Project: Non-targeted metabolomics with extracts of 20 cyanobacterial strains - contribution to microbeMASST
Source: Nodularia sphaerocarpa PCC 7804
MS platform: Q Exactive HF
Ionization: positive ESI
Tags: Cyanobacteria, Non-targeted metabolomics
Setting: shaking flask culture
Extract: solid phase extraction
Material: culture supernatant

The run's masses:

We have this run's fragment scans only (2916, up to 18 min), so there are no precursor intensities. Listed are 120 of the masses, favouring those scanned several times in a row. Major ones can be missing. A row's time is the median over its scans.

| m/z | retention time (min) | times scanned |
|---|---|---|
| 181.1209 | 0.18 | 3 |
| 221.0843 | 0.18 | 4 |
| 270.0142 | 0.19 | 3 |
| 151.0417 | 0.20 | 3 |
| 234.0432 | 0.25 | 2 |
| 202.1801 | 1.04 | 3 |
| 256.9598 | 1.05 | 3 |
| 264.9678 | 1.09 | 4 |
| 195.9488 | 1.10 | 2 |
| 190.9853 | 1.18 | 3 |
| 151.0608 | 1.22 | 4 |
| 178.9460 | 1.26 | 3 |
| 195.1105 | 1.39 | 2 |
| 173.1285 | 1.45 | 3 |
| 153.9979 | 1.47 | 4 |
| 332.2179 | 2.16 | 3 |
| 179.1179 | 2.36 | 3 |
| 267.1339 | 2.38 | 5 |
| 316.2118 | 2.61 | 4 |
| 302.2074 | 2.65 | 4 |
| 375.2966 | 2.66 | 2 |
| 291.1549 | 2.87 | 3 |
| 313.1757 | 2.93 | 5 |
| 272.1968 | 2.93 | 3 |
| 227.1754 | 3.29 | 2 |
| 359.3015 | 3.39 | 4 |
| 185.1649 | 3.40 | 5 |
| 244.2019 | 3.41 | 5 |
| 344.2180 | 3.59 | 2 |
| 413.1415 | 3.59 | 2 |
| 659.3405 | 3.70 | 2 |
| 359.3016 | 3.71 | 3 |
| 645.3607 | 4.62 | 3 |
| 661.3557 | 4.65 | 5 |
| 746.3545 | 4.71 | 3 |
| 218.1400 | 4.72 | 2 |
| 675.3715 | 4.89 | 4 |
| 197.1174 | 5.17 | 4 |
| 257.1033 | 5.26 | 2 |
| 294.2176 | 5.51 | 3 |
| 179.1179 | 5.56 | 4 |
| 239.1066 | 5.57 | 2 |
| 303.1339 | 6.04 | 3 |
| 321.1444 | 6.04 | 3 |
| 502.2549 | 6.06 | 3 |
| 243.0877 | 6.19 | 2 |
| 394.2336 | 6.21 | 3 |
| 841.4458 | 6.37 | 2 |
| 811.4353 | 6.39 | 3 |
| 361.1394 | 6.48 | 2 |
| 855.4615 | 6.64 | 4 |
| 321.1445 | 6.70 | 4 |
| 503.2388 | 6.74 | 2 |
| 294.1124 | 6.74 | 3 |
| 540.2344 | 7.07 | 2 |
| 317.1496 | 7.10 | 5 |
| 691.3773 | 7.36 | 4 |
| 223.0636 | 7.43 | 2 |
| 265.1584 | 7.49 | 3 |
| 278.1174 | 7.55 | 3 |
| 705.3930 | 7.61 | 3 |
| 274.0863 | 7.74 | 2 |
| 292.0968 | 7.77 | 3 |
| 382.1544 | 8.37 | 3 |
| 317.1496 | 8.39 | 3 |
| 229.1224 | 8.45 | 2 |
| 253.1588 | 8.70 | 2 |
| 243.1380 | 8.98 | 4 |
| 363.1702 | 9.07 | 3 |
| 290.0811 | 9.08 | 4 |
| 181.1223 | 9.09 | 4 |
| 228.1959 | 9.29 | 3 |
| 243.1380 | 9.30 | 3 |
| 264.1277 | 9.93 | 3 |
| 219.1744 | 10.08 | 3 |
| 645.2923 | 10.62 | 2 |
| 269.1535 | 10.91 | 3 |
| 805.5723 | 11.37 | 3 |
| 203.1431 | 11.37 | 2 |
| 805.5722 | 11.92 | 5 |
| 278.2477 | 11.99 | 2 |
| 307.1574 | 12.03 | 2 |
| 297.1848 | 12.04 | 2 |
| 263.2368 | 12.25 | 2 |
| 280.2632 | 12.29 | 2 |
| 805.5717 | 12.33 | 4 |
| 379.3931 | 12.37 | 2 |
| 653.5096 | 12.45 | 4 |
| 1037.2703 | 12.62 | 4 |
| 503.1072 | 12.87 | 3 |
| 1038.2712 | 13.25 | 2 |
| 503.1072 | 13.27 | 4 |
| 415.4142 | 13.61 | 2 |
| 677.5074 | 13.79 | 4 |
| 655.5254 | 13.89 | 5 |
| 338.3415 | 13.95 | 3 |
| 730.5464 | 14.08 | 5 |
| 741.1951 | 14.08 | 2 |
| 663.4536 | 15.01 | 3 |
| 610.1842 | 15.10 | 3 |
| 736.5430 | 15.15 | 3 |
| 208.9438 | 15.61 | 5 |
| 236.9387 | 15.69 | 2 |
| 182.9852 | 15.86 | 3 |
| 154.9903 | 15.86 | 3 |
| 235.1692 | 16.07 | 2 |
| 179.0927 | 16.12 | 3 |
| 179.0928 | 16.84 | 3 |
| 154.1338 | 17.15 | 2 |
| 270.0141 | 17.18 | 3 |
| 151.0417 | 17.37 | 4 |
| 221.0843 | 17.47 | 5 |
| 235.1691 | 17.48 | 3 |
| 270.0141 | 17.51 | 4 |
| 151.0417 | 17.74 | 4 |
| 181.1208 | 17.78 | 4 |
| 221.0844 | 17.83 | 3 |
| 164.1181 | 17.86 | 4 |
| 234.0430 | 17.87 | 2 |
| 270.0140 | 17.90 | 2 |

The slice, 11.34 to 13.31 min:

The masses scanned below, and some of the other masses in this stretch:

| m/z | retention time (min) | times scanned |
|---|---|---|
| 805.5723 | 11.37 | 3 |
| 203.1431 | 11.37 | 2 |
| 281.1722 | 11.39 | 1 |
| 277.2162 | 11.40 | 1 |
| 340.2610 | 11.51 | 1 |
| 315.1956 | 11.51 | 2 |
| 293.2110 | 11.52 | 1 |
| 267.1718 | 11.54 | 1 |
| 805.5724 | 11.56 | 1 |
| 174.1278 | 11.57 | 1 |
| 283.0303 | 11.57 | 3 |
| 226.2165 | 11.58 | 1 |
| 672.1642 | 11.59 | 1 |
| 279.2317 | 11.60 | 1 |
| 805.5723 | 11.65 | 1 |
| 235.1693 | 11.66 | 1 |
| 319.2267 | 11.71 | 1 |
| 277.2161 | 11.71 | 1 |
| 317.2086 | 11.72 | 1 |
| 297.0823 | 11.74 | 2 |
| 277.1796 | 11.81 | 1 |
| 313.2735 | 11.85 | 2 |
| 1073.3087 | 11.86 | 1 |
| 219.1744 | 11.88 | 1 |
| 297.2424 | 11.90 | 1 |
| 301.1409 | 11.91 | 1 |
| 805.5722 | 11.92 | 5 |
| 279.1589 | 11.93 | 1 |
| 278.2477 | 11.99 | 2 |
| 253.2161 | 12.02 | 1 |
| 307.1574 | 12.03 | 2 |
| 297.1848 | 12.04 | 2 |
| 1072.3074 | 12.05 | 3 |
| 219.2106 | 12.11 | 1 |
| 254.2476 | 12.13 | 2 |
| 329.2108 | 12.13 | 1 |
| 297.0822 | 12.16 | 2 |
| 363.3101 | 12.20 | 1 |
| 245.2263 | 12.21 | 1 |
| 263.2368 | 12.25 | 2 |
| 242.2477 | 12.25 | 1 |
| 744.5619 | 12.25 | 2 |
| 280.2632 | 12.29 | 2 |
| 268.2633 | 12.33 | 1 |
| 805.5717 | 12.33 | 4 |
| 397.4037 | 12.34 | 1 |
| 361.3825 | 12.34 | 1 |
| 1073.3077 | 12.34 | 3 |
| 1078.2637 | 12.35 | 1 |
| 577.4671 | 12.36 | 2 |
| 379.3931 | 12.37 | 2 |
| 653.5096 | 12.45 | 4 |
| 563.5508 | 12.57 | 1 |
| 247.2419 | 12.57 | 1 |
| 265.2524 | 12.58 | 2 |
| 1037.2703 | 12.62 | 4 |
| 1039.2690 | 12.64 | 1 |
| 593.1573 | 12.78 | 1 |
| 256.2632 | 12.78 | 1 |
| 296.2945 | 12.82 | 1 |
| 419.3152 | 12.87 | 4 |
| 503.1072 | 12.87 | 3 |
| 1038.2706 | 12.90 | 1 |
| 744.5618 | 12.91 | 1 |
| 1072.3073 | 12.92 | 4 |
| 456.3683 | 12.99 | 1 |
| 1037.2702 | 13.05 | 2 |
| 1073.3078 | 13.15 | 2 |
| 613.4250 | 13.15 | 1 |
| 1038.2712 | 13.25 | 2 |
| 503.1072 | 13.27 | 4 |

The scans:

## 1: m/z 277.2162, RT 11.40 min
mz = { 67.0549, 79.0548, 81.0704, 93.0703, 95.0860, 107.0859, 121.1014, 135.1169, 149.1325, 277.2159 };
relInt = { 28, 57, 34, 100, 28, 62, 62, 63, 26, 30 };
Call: Ion formula C18H29O2+; adduct and structure open. Confidence 1.00.
Annotated peaks:
67.0549: C5H7+
79.0548: C6H7+
81.0704: C6H9+
93.0703: C7H9+
95.0860: C7H11+
107.0859: C8H11+
121.1014: C9H13+
135.1169: C10H15+
149.1325: C11H17+
277.2159: precursor

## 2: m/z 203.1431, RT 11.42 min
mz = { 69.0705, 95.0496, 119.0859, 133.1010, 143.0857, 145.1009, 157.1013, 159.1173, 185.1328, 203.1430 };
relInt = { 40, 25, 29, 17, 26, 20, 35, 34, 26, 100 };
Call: Ion formula C14H19O+; adduct and structure open. Confidence 1.00.
Annotated peaks:
69.0705: C5H9+
95.0496: C6H7O+
119.0859: C9H11+
133.1010: C10H13+
143.0857: C11H11+
145.1009: C11H13+
157.1013: C12H13+
159.1173: C12H15+
185.1328: C14H17+
203.1430: precursor

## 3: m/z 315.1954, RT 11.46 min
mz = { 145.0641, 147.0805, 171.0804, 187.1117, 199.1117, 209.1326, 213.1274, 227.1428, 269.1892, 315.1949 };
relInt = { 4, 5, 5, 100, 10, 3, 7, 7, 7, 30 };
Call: [M+H]+, C20H26O3, CC(C)c1ccc2c(c1)C(=O)CC1C(C)(C(=O)O)CCCC21C, 1,4a-dimethyl-9-oxo-7-propan-2-yl-3,4,10,10a-tetrahydro-2H-phenanthrene-1-carboxylic acid [level 2].
Annotated peaks:
147.0805: C10H11O+
171.0804: C12H11O+
187.1117: C13H15O+
199.1117: C14H15O+
209.1326: C16H17+
213.1274: C15H17O+
227.1428: C16H19O+
315.1949: precursor

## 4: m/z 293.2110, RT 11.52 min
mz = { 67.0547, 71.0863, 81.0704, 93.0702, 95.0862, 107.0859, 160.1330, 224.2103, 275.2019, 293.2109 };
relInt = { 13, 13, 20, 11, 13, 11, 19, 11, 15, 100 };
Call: Ion formula C18H29O3+; adduct and structure open. Confidence 0.99.
Annotated peaks:
67.0547: C5H7+
71.0863: C5H11+
81.0704: C6H9+
93.0702: C7H9+
95.0862: C7H11+
107.0859: C8H11+
275.2019: C18H27O2+
293.2109: precursor

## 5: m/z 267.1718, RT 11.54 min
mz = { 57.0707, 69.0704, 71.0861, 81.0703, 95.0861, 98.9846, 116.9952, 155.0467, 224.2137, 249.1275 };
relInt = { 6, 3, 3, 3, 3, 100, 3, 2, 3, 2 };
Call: [M+H]+ of C12H27O4P: Tributyl phosphate, CCCCOP(=O)(OCCCC)OCCCC. Confidence 0.90.
Possible structures for C12H27O4P [M+H]+ (probability):
Tributyl phosphate, CCCCOP(=O)(OCCCC)OCCCC: 0.90
other: 0.10
Annotated peaks:
57.0707: C4H9+ (piece *CCCC)
98.9846: H4O4P+

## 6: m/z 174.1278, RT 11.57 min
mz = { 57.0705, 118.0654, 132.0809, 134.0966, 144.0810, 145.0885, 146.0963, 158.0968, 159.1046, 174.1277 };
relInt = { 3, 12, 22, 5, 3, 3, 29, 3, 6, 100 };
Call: [M+H]+ of C12H15N, probably 2,2,4-Trimethyl-1,2-dihydroquinoline, CC1=CC(C)(C)Nc2ccccc21. Confidence 0.83. Likely class: Quinolines and derivatives.
Possible structures for C12H15N [M+H]+ (probability):
2,2,4-Trimethyl-1,2-dihydroquinoline, CC1=CC(C)(C)Nc2ccccc21: 0.83
other: 0.17
Annotated peaks:
57.0705: C4H9+
118.0654: C8H8N+
132.0809: C9H10N+
134.0966: C9H12N+
144.0810: C10H10N+
145.0885: C10H11N+•
146.0963: C10H12N+
158.0968: C11H12N+
159.1046: C11H13N+•
174.1277: precursor

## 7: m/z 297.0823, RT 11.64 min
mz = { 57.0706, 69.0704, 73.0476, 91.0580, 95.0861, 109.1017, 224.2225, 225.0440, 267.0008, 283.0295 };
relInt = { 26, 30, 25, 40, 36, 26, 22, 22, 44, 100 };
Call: Low-mass fragments fit 95.0861 C7H11+, 69.0704 C5H9+.

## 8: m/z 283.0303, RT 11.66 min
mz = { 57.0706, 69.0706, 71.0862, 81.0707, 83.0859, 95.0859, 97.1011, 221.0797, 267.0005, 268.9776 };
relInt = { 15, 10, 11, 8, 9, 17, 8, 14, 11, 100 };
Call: Likely inorganic or metal-containing ion. This scan alone may not settle the call. Confidence 0.78.

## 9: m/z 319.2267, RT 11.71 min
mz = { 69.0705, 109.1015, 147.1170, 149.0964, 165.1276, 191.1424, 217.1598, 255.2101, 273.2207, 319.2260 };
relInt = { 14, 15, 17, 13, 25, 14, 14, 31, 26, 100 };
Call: Ion C20H31O3+, likely [M+H]+ of C20H30O3; structure open. Confidence 0.91.
Annotated peaks:
69.0705: C5H9+
109.1015: C8H13+
147.1170: C11H15+
149.0964: C10H13O+
165.1276: C11H17O+
217.1598: C15H21O+
319.2260: precursor

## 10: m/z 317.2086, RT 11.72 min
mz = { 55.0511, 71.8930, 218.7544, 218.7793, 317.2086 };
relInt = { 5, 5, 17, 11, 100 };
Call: Ion formula C18H30NaO3+; adduct and structure open. Another ion of the same compound would help confirm this.

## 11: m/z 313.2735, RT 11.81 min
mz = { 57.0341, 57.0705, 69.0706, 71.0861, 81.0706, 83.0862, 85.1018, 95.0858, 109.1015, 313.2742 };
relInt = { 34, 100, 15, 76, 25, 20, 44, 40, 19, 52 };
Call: Likely the lipid MG 16:0 (C19H38O4, [M+H-H2O]+). Confidence 0.84.
Annotated peaks:
57.0341: C3H5O+
57.0705: C4H9+
69.0706: C5H9+
71.0861: C5H11+
81.0706: C6H9+
83.0862: C6H11+
85.1018: C6H13+
95.0858: C7H11+
109.1015: C8H13+
313.2742: precursor

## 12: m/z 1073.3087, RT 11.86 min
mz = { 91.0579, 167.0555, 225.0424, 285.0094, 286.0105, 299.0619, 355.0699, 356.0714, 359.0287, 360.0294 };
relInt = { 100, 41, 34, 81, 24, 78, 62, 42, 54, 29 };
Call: Likely siloxane background ion. Confidence 0.95.

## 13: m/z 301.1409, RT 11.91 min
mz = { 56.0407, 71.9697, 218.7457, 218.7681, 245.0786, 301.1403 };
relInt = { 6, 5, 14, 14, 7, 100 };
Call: Best ion formula, uncertain: C16H22NaO4+.

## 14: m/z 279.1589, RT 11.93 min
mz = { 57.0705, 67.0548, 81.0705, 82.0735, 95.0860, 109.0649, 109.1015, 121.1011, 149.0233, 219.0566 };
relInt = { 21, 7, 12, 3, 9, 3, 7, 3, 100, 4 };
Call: [M+H]+ of C16H22O4. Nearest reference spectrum Dibutyl phthalate, CCCCOC(=O)c1ccccc1C(=O)OCCCC; the fit is partial, so an isomer is as likely.
Annotated peaks:
57.0705: C4H9+
67.0548: C5H7+
81.0705: C6H9+
95.0860: C7H11+
109.1015: C8H13+
121.1011: C9H13+
149.0233: C8H5O3+

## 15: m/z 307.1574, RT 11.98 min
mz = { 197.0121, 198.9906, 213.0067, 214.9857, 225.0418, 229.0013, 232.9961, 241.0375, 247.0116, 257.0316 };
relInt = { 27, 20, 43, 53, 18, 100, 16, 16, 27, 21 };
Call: No annotation.

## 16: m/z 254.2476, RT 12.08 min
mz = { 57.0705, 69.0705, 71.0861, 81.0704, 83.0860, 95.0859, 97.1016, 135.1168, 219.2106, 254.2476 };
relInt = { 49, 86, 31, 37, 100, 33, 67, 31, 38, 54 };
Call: Ion C16H32NO+, likely [M+H]+ of C16H31NO; structure open. Confidence 0.75.
Annotated peaks:
57.0705: C4H9+
69.0705: C5H9+
71.0861: C5H11+
81.0704: C6H9+
83.0860: C6H11+
95.0859: C7H11+
97.1016: C7H13+
135.1168: C10H15+
219.2106: C16H27+
254.2476: precursor

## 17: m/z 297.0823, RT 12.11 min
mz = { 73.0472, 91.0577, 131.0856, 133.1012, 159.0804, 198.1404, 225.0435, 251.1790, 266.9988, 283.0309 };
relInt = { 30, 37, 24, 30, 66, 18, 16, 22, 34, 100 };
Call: Unassigned.

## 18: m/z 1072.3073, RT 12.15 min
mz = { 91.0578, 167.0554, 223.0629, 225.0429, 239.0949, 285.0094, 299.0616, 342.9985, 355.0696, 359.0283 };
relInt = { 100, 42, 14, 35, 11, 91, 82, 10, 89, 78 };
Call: Likely siloxane background ion. Confidence 0.95.

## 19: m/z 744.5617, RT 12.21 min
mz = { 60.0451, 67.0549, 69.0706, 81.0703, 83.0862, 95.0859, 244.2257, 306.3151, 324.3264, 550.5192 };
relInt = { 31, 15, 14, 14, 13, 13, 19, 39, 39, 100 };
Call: Ion C41H78NO10+, likely [M+H]+ of C41H77NO10; structure open. Confidence 0.92.
Annotated peaks:
60.0451: C2H6NO+
67.0549: C5H7+
69.0706: C5H9+
81.0703: C6H9+
83.0862: C6H11+
95.0859: C7H11+
324.3264: C21H42NO+
550.5192: C35H68NO3+

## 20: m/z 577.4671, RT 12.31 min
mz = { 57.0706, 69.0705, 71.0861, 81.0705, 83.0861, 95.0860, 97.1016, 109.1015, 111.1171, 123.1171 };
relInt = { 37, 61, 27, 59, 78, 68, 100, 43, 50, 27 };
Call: Likely CC(O)CCCCCCCCCCCCCCCCCCCCCC(O)CCOC1OC(CO)C(O)C(O)C1O or a close isomer (C32H64O8, [M+H]+). Confidence 0.79.
Possible structures for C32H64O8 [M+H]+ (probability):
CC(O)CCCCCCCCCCCCCCCCCCCCCC(O)CCOC1OC(CO)C(O)C(O)C1O: 0.48
other: 0.52
Annotated peaks:
57.0706: C4H9+
69.0705: C5H9+
71.0861: C5H11+
81.0705: C6H9+
83.0861: C6H11+
95.0860: C7H11+
97.1016: C7H13+
109.1015: C8H13+
111.1171: C8H15+
123.1171: C9H15+

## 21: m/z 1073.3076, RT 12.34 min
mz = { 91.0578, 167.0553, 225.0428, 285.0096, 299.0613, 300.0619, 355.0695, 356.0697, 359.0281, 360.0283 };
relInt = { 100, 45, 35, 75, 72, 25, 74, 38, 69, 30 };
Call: Likely siloxane background ion. Confidence 0.95.

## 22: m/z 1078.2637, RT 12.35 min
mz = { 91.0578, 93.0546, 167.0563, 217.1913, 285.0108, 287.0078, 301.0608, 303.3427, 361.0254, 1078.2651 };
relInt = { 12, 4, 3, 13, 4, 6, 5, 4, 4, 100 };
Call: Low-mass fragments fit 167.0563 C6H7N4O2+, 93.0546 C3H9O3+.

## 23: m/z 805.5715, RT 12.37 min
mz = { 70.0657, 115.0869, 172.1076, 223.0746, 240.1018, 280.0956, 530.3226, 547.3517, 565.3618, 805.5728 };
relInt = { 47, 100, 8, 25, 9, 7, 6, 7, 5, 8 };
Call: Low-mass fragments fit 115.0869 C5H11N2O+, 70.0657 C4H8N+.

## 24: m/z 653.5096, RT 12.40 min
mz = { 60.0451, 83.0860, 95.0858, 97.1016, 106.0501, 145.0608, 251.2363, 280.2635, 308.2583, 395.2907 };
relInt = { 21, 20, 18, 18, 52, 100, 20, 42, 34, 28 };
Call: [M+H]+ of C37H68N2O7; a weak lead is CCCCCC=CCCCCCCCC(=O)OC(CCCCCCCC)CCCCCCCC(=O)NCC(=O)NC(CO)C(=O)O or something close to it. Confidence 0.53. Likely class: Carboxylic acids and derivatives.
Annotated peaks:
60.0451: C2H6NO+
83.0860: C6H11+
95.0858: C7H11+
97.1016: C7H13+
106.0501: C3H8NO3+
145.0608: C5H9N2O3+
280.2635: C18H34NO+
308.2583: C19H34NO2+
395.2907: C22H39N2O4+

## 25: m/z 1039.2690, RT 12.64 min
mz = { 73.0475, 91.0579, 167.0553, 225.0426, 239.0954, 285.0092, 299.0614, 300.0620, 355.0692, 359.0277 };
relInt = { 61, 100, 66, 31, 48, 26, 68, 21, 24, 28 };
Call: Likely siloxane background ion. Confidence 0.95.

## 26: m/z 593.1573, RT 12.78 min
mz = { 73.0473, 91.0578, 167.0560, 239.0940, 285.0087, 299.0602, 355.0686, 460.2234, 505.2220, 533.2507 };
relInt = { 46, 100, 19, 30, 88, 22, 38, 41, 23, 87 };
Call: Likely siloxane background ion. Confidence 0.95.

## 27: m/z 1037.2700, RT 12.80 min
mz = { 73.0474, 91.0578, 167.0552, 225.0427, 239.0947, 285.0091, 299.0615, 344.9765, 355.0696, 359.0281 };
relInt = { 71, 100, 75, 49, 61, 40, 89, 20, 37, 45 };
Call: Likely siloxane background ion. Confidence 0.95.

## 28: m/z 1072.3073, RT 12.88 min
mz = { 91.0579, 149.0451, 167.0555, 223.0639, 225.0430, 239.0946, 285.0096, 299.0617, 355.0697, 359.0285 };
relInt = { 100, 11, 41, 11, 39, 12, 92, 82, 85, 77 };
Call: Likely siloxane background ion. Confidence 0.95.

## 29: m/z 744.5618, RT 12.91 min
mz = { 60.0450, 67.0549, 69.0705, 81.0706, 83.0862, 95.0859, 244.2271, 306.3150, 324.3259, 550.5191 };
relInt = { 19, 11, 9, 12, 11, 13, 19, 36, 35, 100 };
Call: Ion C41H78NO10+, likely [M+H]+ of C41H77NO10; structure open. Confidence 0.91.
Annotated peaks:
60.0450: C2H6NO+
67.0549: C5H7+
69.0705: C5H9+
81.0706: C6H9+
83.0862: C6H11+
95.0859: C7H11+
244.2271: C14H30NO2+
324.3259: C21H42NO+
550.5191: C35H68NO3+

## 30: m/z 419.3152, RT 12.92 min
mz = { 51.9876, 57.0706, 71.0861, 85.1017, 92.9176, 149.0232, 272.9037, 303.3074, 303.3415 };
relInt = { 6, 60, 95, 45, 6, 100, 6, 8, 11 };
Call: Low-mass fragments fit 149.0232 C8H5O3+, 85.1017 C6H13+, 71.0861 C5H11+.

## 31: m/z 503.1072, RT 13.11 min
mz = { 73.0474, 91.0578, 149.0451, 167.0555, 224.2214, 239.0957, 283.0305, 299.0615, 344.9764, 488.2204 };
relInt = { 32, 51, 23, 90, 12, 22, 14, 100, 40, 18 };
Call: Likely siloxane background ion. Confidence 0.95.

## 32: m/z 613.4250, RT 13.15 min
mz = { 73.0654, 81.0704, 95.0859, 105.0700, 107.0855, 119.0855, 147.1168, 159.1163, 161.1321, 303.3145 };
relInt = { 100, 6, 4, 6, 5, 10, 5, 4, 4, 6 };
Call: Tentative formulas, best first: C41H57O4+ 0.64. The first would be C41H56O4 as [M+H]+. Under C41H57O4+: fragment formulas: 159.1163 C12H15+, 147.1168 C11H15+, 119.0855 C9H11+, 107.0855 C8H11+, 105.0700 C8H9+, 81.0704 C6H9+, 73.0654 C4H9O+.

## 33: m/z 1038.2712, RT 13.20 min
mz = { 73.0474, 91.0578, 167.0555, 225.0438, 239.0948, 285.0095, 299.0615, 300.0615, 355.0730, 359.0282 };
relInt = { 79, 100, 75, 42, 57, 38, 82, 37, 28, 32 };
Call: Likely siloxane background ion. Confidence 0.95.

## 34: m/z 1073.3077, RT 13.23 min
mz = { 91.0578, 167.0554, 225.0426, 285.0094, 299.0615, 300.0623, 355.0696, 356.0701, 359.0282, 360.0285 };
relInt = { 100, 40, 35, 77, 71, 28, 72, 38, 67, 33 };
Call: Likely siloxane background ion. Confidence 0.95.

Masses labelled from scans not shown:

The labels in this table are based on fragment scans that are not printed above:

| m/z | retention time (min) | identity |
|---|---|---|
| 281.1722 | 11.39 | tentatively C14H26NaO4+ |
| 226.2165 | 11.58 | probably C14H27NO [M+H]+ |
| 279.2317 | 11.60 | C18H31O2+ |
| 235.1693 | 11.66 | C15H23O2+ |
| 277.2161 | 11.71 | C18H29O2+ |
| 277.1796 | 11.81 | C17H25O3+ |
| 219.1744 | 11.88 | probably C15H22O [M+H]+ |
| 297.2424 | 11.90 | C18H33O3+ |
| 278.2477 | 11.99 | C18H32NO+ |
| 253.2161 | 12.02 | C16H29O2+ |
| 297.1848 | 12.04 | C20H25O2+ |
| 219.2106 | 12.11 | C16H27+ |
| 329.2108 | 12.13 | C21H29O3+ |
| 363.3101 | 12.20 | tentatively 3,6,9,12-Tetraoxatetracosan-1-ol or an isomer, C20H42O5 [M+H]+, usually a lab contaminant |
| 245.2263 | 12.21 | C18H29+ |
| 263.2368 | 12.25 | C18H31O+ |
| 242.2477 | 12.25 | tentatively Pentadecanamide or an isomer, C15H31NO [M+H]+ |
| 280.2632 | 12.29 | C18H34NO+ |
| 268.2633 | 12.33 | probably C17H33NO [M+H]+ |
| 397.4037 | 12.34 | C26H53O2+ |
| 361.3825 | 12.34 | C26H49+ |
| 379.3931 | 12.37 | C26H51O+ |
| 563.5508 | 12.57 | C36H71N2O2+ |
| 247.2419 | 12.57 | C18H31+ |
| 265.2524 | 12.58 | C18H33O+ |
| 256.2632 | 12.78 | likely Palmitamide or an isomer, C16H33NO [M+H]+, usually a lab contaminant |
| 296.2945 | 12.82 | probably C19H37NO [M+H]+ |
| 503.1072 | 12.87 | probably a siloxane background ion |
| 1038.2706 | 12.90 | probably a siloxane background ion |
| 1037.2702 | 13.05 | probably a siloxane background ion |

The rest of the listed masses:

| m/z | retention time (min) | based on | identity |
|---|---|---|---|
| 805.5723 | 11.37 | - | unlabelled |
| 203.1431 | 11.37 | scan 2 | C14H19O+ |
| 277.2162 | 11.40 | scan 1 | C18H29O2+ |
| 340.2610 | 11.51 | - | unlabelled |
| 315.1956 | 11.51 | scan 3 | putatively 1,4a-dimethyl-9-oxo-7-propan-2-yl-3,4,10,10a-tetrahydro-2H-phenanthrene-1-carboxylic acid, C20H26O3 [M+H]+ |
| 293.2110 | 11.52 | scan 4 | C18H29O3+ |
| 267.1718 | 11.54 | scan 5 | Tributyl phosphate, C12H27O4P [M+H]+, usually a lab contaminant |
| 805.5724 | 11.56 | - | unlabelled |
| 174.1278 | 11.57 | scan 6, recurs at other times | likely 2,2,4-Trimethyl-1,2-dihydroquinoline, C12H15N [M+H]+, usually a lab contaminant (perhaps background, or a peak's tail) |
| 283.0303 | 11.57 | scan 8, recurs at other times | probably an inorganic or metal-containing ion (perhaps background, or a peak's tail) |
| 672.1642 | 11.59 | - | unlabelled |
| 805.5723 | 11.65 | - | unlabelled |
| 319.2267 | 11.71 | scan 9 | probably C20H30O3 [M+H]+ |
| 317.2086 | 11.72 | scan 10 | probably C18H30NaO3+ |
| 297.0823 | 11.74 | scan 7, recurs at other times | unlabelled (perhaps background, or a peak's tail) |
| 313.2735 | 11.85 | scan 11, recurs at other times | likely MG 16:0, C19H38O4 [M+H-H2O]+ (perhaps background, or a peak's tail) |
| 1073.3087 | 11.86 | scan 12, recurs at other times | probably a siloxane background ion (perhaps background, or a peak's tail) |
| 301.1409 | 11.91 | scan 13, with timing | probably [M+Na]+ of the molecule that gives 279.1589 (tentatively Dibutyl phthalate or an isomer), usually a lab contaminant |
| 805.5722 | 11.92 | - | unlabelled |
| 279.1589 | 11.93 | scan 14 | tentatively Dibutyl phthalate or an isomer, C16H22O4 [M+H]+, usually a lab contaminant |
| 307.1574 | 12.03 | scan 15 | unlabelled |
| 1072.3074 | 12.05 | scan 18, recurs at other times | probably a siloxane background ion (perhaps background, or a peak's tail) |
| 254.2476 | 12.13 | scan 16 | probably C16H31NO [M+H]+ |
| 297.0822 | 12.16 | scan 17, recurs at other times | unlabelled (perhaps background, or a peak's tail) |
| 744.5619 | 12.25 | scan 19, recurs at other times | probably C41H77NO10 [M+H]+ (perhaps background, or a peak's tail) |
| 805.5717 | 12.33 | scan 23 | unlabelled |
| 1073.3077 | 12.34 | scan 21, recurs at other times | probably a siloxane background ion (perhaps background, or a peak's tail) |
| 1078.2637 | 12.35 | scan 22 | unlabelled |
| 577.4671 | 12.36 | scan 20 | likely CC(O)CCCCCCCCCCCCCCCCCCCCCC(O)CCOC1OC(CO)C(O)C(O)C1O or an isomer, C32H64O8 [M+H]+ |
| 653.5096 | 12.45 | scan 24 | tentatively CCCCCC=CCCCCCCCC(=O)OC(CCCCCCCC)CCCCCCCC(=O)NCC(=O)NC(CO)C(=O)O or an isomer, C37H68N2O7 [M+H]+ |
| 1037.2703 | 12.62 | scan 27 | probably a siloxane background ion |
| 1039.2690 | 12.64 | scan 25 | probably a siloxane background ion |
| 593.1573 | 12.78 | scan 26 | probably a siloxane background ion |
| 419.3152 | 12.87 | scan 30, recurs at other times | unlabelled (perhaps background, or a peak's tail) |
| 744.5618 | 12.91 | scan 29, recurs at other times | probably C41H77NO10 [M+H]+ (perhaps background, or a peak's tail) |
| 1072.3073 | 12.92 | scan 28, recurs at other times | probably a siloxane background ion (perhaps background, or a peak's tail) |
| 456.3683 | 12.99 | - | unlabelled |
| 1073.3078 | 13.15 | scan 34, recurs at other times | probably a siloxane background ion (perhaps background, or a peak's tail) |
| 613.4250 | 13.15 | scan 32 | unlabelled |
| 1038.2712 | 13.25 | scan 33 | probably a siloxane background ion |
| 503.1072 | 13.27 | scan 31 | probably a siloxane background ion |

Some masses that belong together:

- At 11.93 min, 2 masses probably come from one molecule, tentatively Dibutyl phthalate or an isomer (C16H22O4), usually a lab contaminant: 279.1589 [M+H]+ and 301.1409 [M+Na]+.